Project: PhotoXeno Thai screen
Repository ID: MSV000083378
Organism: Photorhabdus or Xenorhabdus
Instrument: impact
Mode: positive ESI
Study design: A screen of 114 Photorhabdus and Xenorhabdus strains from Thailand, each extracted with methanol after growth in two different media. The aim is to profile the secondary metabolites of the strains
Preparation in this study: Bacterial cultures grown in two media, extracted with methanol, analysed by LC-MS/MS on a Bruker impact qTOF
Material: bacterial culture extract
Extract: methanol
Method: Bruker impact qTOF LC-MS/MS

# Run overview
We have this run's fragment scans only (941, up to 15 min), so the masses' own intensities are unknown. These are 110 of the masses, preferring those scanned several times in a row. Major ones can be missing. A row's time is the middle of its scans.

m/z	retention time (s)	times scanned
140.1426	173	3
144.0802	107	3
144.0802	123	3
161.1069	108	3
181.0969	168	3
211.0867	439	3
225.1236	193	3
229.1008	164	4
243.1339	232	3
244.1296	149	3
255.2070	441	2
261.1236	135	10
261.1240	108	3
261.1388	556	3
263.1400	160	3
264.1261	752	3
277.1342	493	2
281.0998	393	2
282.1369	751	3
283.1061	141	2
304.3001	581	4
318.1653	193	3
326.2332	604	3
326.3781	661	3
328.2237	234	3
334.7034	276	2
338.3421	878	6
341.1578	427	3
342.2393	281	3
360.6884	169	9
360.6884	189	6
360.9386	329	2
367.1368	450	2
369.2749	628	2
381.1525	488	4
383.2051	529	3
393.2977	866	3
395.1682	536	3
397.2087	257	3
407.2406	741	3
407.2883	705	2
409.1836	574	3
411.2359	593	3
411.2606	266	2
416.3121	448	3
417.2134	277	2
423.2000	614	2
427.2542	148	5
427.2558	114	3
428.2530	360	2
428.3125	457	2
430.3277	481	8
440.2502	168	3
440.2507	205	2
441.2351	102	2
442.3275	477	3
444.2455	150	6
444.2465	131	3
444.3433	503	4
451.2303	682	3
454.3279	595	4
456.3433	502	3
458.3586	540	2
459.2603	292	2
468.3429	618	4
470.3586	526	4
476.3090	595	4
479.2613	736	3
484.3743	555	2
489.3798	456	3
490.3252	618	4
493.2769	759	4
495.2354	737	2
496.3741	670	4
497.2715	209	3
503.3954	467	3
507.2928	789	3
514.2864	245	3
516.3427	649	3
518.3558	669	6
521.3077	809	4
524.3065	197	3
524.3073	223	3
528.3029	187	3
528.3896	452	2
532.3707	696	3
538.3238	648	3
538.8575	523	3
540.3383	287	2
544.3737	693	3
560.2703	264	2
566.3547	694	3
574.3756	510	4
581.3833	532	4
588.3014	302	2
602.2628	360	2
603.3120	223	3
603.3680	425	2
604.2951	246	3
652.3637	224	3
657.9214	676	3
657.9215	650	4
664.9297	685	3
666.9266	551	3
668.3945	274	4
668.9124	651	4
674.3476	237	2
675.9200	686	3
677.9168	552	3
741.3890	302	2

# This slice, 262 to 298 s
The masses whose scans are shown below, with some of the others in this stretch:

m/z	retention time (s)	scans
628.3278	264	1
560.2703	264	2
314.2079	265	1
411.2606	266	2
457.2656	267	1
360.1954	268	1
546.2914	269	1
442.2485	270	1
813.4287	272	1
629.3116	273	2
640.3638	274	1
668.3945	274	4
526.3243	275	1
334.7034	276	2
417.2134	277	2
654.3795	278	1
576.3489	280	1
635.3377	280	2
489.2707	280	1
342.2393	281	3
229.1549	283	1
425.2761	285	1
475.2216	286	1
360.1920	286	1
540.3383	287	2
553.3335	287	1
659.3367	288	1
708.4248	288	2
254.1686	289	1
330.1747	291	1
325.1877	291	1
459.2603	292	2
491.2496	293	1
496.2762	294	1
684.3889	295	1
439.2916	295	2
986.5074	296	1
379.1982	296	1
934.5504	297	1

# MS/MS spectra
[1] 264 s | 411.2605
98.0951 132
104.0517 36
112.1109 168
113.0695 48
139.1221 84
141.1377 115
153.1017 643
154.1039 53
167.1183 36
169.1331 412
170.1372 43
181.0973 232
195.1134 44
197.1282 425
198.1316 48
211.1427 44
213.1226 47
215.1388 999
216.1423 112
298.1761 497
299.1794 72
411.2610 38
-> Tentative composition C20H35N4O5+.
Assigned peaks:
- 411.2610 = C20H35N4O5+ (precursor)
- 213.1226 = C10H17N2O3+ loss of C10H18N2O2
- 211.1427 = C11H19N2O2+
- 197.1282 = C10H17N2O2+
- 181.0973 = C9H13N2O2+
- 169.1331 = C9H17N2O+
- 153.1017 = C8H13N2O+
- 141.1377 = C8H17N2+
- 139.1221 = C8H15N2+
- 113.0695 = C5H9N2O+
- 112.1109 = C7H14N+
- 98.0951 = C6H12N+

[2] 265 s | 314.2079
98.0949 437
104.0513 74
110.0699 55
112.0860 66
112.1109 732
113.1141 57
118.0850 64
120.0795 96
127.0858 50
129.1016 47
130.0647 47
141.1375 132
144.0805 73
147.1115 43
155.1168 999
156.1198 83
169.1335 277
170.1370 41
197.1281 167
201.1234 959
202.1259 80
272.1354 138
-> Ion formula C15H28N3O4+; adduct and structure open.
Assigned peaks:
- 201.1234 = C9H17N2O3+ loss of C6H11NO
- 197.1281 = C10H17N2O2+ loss of C5H11NO2
- 169.1335 = C9H17N2O+ loss of C6H11NO3
- 155.1168 = C8H15N2O+ loss of C7H13NO3
- 147.1115 = C6H15N2O2+ loss of C9H13NO2
- 144.0805 = C10H10N+
- 141.1375 = C8H17N2+ loss of C7H11NO4
- 130.0647 = C9H8N+
- 127.0858 = C6H11N2O+ loss of C9H17NO3
- 118.0850 = C5H12NO2+ loss of C10H16N2O2
- 112.1109 = C7H14N+
- 112.0860 = C5H10N3+
- 110.0699 = C5H8N3+
- 98.0949 = C6H12N+

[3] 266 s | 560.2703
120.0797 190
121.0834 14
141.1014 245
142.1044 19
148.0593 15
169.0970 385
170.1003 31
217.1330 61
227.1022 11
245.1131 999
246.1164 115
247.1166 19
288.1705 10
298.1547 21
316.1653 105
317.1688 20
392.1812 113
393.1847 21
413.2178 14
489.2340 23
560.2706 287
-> [M+H]+ of C27H37N5O8; probably CC(N)C(=O)N1CCCC1C(=O)NC(Cc1ccccc1)C(=O)N1CCCC1C(=O)NC(CCC(=O)O)C(=O)O or a near isomer. Likely class: Polypeptides.
Assigned peaks:
- 560.2706 = C27H38N5O8+ (precursor)
- 217.1330 = C13H17N2O+
- 169.0970 = C8H13N2O2+
- 141.1014 = C7H13N2O+

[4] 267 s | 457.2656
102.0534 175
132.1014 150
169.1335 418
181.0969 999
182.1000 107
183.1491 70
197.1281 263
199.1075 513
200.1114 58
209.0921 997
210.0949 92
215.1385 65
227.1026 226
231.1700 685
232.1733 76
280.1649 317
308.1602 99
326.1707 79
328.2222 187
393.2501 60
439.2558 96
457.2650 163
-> C21H37N4O7+; most likely C21H36N4O7 as [M+H]+. No structure assigned.
Ranked candidates for C21H36N4O7 [M+H]+:
- CC(C)CC(NC(=O)C(NC(=O)C1CCCN1C(=O)C(N)CCC(=O)O)C(C)C)C(=O)O (in silico), p=7%
- CCC(C)C(NC(=O)C(NC(=O)C1CCCN1C(=O)C(N)CCC(=O)O)C(C)C)C(=O)O (in silico), p=4%
- none of these, p=89%
Assigned peaks:
- 457.2650 = C21H37N4O7+ (precursor)
- 439.2558 = C21H35N4O6+ loss of H2O
- 393.2501 = C20H33N4O4+ loss of CH2O2 + H2O
- 328.2222 = C16H30N3O4+ loss of C5H7NO3
- 215.1385 = C10H19N2O3+
- 199.1075 = C9H15N2O3+
- 197.1281 = C10H17N2O2+
- 183.1491 = C10H19N2O+
- 181.0969 = C9H13N2O2+
- 169.1335 = C9H17N2O+
- 132.1014 = C6H14NO2+
- 102.0534 = C4H8NO2+

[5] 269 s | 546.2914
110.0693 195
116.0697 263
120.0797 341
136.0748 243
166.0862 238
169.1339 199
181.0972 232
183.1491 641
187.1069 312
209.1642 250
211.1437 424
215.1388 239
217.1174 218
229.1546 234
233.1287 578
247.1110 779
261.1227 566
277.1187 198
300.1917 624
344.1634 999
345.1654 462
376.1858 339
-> C27H40N5O7+; most likely C27H39N5O7 as [M+H]+. No structure assigned. A better scan would help confirm this.
Assigned peaks:
- 247.1110 = C18H15O+
- 217.1174 = C9H17N2O4+
- 211.1437 = C11H19N2O2+
- 209.1642 = C12H21N2O+
- 187.1069 = C8H15N2O3+
- 183.1491 = C10H19N2O+
- 181.0972 = C9H13N2O2+
- 169.1339 = C9H17N2O+
- 166.0862 = C9H12NO2+
- 136.0748 = C8H10NO+
- 116.0697 = C5H10NO2+
- 110.0693 = C5H8N3+

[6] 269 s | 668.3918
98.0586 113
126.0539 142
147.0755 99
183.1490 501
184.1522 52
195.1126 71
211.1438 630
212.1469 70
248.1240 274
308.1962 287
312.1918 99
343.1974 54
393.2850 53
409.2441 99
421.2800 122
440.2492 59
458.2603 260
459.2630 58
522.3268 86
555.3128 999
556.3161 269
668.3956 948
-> Tentatively CCC(C)C(N)C(=O)N1CCCC1C(=O)N1CCCC1C(=O)NC(CC(C)C)C(=O)NC(C(=O)NC(CCC(N)=O)C(=O)O)C(C)O or a related isomer (C31H53N7O9, [M+H]+). Likely class: Polypeptides.
Ranked candidates for C31H53N7O9 [M+H]+:
- CCC(C)C(N)C(=O)N1CCCC1C(=O)N1CCCC1C(=O)NC(CC(C)C)C(=O)NC(C(=O)NC(CCC(N)=O)C(=O)O)C(C)O, p=37%
- CCC(C)C(N)C(=O)N1CCCC1C(=O)N1CCCC1C(=O)NC(C(=O)NC(C(=O)NC(CCC(N)=O)C(=O)O)C(C)O)C(C)CC (in silico), p=3%
- none of these, p=60%
Assigned peaks:
- 668.3956 = C31H54N7O9+ (precursor)
- 522.3268 = C26H44N5O6+ loss of C5H10N2O3
- 440.2492 = C20H34N5O6+
- 211.1438 = C11H19N2O2+
- 195.1126 = C10H15N2O2+
- 183.1490 = C10H19N2O+
- 147.0755 = C5H11N2O3+
- 126.0539 = C6H8NO2+
- 98.0586 = C5H8NO+

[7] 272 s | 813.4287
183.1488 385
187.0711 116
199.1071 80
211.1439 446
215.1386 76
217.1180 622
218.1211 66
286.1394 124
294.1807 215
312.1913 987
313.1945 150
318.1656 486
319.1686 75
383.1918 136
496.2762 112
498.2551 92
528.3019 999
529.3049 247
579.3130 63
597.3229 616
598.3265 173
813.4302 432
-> C36H61N8O13+; most likely C36H60N8O13 as [M+H]+. No structure assigned.
Assigned peaks:
- 813.4302 = C36H61N8O13+ (precursor)
- 215.1386 = C10H19N2O3+
- 211.1439 = C11H19N2O2+
- 199.1071 = C9H15N2O3+
- 183.1488 = C10H19N2O+

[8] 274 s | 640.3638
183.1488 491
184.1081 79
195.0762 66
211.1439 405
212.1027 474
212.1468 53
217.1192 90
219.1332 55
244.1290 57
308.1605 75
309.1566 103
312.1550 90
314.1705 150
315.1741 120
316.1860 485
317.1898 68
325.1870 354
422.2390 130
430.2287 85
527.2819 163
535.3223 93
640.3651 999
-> C29H50N7O9+; most likely C29H49N7O9 as [M+H]+. No structure assigned. A better scan would help confirm this.
Assigned peaks:
- 640.3651 = C29H50N7O9+ (precursor)
- 535.3223 = C26H43N6O6+ loss of C3H7NO3
- 211.1439 = C11H19N2O2+
- 195.0762 = C9H11N2O3+
- 183.1488 = C10H19N2O+

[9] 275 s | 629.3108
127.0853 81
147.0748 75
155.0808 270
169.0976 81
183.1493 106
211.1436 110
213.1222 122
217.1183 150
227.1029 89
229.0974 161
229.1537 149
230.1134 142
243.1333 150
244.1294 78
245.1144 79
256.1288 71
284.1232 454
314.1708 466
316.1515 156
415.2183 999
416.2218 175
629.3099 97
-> C27H45N6O11+; most likely C27H44N6O11 as [M+H]+. No structure assigned.
Assigned peaks:
- 629.3099 = C27H45N6O11+ (precursor)
- 229.1537 = C11H21N2O3+
- 213.1222 = C10H17N2O3+
- 211.1436 = C11H19N2O2+
- 183.1493 = C10H19N2O+
- 169.0976 = C8H13N2O2+
- 155.0808 = C7H11N2O2+
- 147.0748 = C5H11N2O3+
- 127.0853 = C6H11N2O+

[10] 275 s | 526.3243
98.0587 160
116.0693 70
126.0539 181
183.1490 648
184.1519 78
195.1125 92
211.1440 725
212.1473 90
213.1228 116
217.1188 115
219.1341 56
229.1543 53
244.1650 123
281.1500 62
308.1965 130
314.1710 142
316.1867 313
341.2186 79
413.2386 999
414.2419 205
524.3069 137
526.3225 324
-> C25H44N5O7+; most likely C25H43N5O7 as [M+H]+. No structure assigned.
Assigned peaks:
- 526.3225 = C25H44N5O7+ (precursor)
- 341.2186 = C16H29N4O4+ loss of C9H15NO3
- 314.1710 = C14H24N3O5+
- 308.1965 = C16H26N3O3+
- 213.1228 = C10H17N2O3+
- 195.1125 = C10H15N2O2+
- 183.1490 = C10H19N2O+
- 126.0539 = C6H8NO2+
- 116.0693 = C5H10NO2+
- 98.0587 = C5H8NO+

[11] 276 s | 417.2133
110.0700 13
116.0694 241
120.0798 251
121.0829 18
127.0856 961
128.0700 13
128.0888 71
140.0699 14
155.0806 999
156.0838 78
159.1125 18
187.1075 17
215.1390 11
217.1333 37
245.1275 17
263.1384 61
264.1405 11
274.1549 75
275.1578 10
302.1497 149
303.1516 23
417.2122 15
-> C21H29N4O5+; most likely C21H28N4O5 as [M+H]+. No structure assigned. Likely class: Polypeptides.
Ranked candidates for C21H28N4O5 [M+H]+:
- NCC(=O)N1CCCC1C(=O)NC(Cc1ccccc1)C(=O)N1CCCC1C(=O)O (in silico), p=21%
- none of these, p=79%
Assigned peaks:
- 417.2122 = C21H29N4O5+ (precursor)
- 302.1497 = C16H20N3O3+ loss of C5H9NO2
- 155.0806 = C7H11N2O2+
- 127.0856 = C6H11N2O+
- 116.0694 = C5H10NO2+

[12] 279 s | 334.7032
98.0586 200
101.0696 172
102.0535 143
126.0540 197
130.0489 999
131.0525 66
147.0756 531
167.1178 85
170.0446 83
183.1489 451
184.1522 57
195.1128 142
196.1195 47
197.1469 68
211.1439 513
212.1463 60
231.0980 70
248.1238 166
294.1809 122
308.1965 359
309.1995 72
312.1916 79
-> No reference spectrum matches. No confident formula. Low-mass fragments fit 102.0535 C4H8NO2+, 101.0696 C4H9N2O+.

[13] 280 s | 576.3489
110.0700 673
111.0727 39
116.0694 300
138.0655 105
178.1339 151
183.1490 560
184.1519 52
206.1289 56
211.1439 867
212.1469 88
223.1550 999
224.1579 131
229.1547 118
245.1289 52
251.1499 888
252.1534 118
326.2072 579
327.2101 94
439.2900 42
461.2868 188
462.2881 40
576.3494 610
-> C28H46N7O6+; most likely C28H45N7O6 as [M+H]+. No structure assigned.
Assigned peaks:
- 576.3494 = C28H46N7O6+ (precursor)
- 211.1439 = C11H19N2O2+
- 183.1490 = C10H19N2O+
- 138.0655 = C6H8N3O+
- 116.0694 = C5H10NO2+
- 110.0700 = C5H8N3+

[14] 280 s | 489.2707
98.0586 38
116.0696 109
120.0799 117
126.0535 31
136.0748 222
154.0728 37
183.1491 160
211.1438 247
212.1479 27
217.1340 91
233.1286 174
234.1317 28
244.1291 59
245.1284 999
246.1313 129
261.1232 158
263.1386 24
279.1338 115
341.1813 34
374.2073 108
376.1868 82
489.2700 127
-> Tentatively CC(C)CC(N)C(=O)N1CCCC1C(=O)NC(Cc1ccc(O)cc1)C(=O)N1CCCC1C(=O)O or a related isomer (C25H36N4O6, [M+H]+).
Ranked candidates for C25H36N4O6 [M+H]+:
- CC(C)CC(N)C(=O)N1CCCC1C(=O)NC(Cc1ccc(O)cc1)C(=O)N1CCCC1C(=O)O, p=18%
- CCC(C)C(N)C(=O)N1CCCC1C(=O)NC(Cc1ccc(O)cc1)C(=O)N1CCCC1C(=O)O (in silico), p=4%
- none of these, p=78%
Assigned peaks:
- 489.2700 = C25H37N4O6+ (precursor)
- 217.1340 = C13H17N2O+
- 211.1438 = C11H19N2O2+
- 183.1491 = C10H19N2O+
- 136.0748 = C8H10NO+
- 116.0696 = C5H10NO2+

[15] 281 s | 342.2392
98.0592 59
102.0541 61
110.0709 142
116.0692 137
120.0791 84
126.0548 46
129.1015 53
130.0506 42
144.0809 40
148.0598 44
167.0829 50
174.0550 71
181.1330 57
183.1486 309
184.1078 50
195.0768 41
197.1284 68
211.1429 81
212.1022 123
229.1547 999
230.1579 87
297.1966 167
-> Tentatively diprotin A, CCC(C)C(N)C(=O)N1CCCC1C(=O)NC(C(=O)O)C(C)CC or a related isomer (C17H31N3O4, [M+H]+).
Ranked candidates for C17H31N3O4 [M+H]+:
- diprotin A, CCC(C)C(N)C(=O)N1CCCC1C(=O)NC(C(=O)O)C(C)CC, p=32%
- Ile-Pro-Leu, CCC(C)C(N)C(=O)N1CCCC1C(=O)NC(CC(C)C)C(=O)O, p=4%
- none of these, p=64%
Assigned peaks:
- 212.1022 = C9H14N3O3+ loss of C8H18O
- 211.1429 = C11H19N2O2+ loss of C6H13NO2
- 197.1284 = C10H17N2O2+ loss of C7H15NO2
- 184.1078 = C8H14N3O2+ loss of C9H18O2
- 183.1486 = C10H19N2O+ loss of C7H13NO3
- 181.1330 = C10H17N2O+ loss of C7H15NO3
- 174.0550 = C10H8NO2+
- 167.0829 = C13H11+
- 148.0598 = C5H10NO4+ loss of C12H22N2
- 144.0809 = C10H10N+
- 130.0506 = C5H8NO3+
- 126.0548 = C6H8NO2+
- 116.0692 = C5H10NO2+
- 110.0709 = C5H8N3+
- 102.0541 = C4H8NO2+
- 98.0592 = C5H8NO+

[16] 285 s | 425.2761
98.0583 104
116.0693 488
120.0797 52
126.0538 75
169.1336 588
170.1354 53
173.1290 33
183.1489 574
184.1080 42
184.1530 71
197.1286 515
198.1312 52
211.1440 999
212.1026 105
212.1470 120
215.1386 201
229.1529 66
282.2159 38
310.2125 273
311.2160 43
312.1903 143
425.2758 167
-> C21H37N4O5+; most likely C21H36N4O5 as [M+H]+. No structure assigned.
Ranked candidates for C21H36N4O5 [M+H]+:
- CC(C)CC(N)C(=O)N1CCCC1C(=O)NC(C(=O)N1CCCC1C(=O)O)C(C)C (in silico), p=14%
- CCC(C)C(N)C(=O)N1CCCC1C(=O)NC(C(=O)N1CCCC1C(=O)O)C(C)C (in silico), p=4%
- none of these, p=82%
Assigned peaks:
- 425.2758 = C21H37N4O5+ (precursor)
- 229.1529 = C11H21N2O3+ loss of C10H16N2O2
- 215.1386 = C10H19N2O3+
- 212.1026 = C9H14N3O3+
- 183.1489 = C10H19N2O+
- 169.1336 = C9H17N2O+
- 126.0538 = C6H8NO2+
- 116.0693 = C5H10NO2+
- 98.0583 = C5H8NO+

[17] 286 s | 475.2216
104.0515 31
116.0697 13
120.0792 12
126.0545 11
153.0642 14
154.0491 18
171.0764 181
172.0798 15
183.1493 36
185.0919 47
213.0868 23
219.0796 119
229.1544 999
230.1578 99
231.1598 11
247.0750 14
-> Ion formula C20H35N4O7S+; adduct and structure open.
Assigned peaks:
- 185.0919 = C8H13N2O3+
- 171.0764 = C7H11N2O3+

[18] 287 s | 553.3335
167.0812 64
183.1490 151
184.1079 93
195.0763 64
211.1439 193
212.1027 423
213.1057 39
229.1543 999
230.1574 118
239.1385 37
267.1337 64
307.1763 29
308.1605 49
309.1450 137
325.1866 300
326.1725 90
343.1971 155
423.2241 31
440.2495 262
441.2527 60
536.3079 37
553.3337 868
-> C26H45N6O7+; most likely C26H44N6O7 as [M+H]+. No structure assigned.
Assigned peaks:
- 553.3337 = C26H45N6O7+ (precursor)
- 325.1866 = C15H25N4O4+
- 309.1450 = C15H21N2O5+
- 308.1605 = C15H22N3O4+
- 211.1439 = C11H19N2O2+
- 195.0763 = C9H11N2O3+
- 183.1490 = C10H19N2O+
- 167.0812 = C8H11N2O2+

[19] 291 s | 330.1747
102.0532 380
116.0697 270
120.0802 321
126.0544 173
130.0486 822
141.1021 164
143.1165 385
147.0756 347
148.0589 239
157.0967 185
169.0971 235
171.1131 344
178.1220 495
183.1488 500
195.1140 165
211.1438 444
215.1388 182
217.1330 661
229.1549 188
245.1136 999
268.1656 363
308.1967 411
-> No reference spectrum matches. No confident formula. Low-mass fragments fit 116.0697 C5H10NO2+, 102.0532 C4H8NO2+.

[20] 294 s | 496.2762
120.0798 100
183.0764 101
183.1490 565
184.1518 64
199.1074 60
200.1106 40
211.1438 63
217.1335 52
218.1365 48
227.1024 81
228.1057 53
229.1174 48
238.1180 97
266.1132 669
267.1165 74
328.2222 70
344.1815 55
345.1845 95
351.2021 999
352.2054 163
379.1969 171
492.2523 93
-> C23H38N5O7+; most likely C23H37N5O7 as [M+H]+. No structure assigned.
Ranked candidates for C23H37N5O7 [M+H]+:
- CCC(C)C(NC(=O)C1CCCN1C(=O)CNC(=O)C1CCC(=O)N1)C(=O)NC(C(=O)O)C(C)C (in silico), p=15%
- CC(C)CC(NC(=O)C1CCCN1C(=O)CNC(=O)C1CCC(=O)N1)C(=O)NC(C(=O)O)C(C)C (in silico), p=4%
- none of these, p=81%
Assigned peaks:
- 379.1969 = C18H27N4O5+ loss of C5H11NO2
- 345.1845 = C17H29O7+ loss of C6H9N5
- 229.1174 = C10H17N2O4+
- 217.1335 = C13H17N2O+
- 211.1438 = C11H19N2O2+
- 200.1106 = C7H14N5O2+
- 199.1074 = C9H15N2O3+
- 183.1490 = C10H19N2O+
- 183.0764 = C8H11N2O3+

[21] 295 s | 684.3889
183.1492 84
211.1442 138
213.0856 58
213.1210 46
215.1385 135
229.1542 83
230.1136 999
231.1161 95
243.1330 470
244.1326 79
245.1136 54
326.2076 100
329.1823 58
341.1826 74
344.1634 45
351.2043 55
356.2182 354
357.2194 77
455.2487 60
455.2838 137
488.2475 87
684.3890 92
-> C31H54N7O10+; most likely C31H53N7O10 as [M+H]+. No structure assigned.
Assigned peaks:
- 684.3890 = C31H54N7O10+ (precursor)
- 455.2487 = C21H35N4O7+
- 215.1385 = C10H19N2O3+
- 213.1210 = C10H17N2O3+
- 183.1492 = C10H19N2O+

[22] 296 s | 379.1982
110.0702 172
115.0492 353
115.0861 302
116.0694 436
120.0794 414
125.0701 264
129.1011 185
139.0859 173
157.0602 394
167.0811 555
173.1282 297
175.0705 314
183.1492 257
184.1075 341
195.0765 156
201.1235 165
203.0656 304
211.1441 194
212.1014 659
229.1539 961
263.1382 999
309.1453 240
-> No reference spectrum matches. No confident formula. Low-mass fragments fit 116.0694 C5H10NO2+, 115.0861 C5H11N2O+.

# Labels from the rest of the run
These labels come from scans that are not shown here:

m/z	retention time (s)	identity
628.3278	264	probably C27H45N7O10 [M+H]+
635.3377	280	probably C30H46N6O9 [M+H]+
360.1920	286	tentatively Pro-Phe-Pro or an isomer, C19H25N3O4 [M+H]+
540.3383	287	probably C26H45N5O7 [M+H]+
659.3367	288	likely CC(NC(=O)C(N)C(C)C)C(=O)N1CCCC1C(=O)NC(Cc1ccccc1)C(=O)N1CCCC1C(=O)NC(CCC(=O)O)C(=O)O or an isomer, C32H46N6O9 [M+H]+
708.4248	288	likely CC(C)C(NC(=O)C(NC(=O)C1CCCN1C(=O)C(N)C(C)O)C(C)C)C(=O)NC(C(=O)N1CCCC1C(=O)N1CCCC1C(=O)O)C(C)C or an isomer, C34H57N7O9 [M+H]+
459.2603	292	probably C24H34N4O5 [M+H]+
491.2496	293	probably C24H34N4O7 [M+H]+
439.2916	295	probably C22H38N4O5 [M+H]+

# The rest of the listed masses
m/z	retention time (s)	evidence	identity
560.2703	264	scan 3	likely CC(N)C(=O)N1CCCC1C(=O)NC(Cc1ccccc1)C(=O)N1CCCC1C(=O)NC(CCC(=O)O)C(=O)O or an isomer, C27H37N5O8 [M+H]+
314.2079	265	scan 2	C15H28N3O4+
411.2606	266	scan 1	tentatively C20H35N4O5+
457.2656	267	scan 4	probably C21H36N4O7 [M+H]+
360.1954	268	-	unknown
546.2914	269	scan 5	probably C27H39N5O7 [M+H]+
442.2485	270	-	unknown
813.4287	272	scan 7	probably C36H60N8O13 [M+H]+
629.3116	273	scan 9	probably C27H44N6O11 [M+H]+
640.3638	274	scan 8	probably C29H49N7O9 [M+H]+
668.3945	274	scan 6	tentatively CCC(C)C(N)C(=O)N1CCCC1C(=O)N1CCCC1C(=O)NC(CC(C)C)C(=O)NC(C(=O)NC(CCC(N)=O)C(=O)O)C(C)O or an isomer, C31H53N7O9 [M+H]+
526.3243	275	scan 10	probably C25H43N5O7 [M+H]+
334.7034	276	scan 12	unknown
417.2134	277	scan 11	probably C21H28N4O5 [M+H]+
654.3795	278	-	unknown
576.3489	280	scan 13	probably C28H45N7O6 [M+H]+
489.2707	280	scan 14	tentatively CC(C)CC(N)C(=O)N1CCCC1C(=O)NC(Cc1ccc(O)cc1)C(=O)N1CCCC1C(=O)O or an isomer, C25H36N4O6 [M+H]+
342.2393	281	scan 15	tentatively diprotin A or an isomer, C17H31N3O4 [M+H]+
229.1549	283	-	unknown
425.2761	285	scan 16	probably C21H36N4O5 [M+H]+
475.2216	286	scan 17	C20H35N4O7S+
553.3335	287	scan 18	probably C26H44N6O7 [M+H]+
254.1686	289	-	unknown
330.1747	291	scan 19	unknown
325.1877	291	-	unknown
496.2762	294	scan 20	probably C23H37N5O7 [M+H]+
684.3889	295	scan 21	probably C31H53N7O10 [M+H]+
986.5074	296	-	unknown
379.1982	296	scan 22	unknown
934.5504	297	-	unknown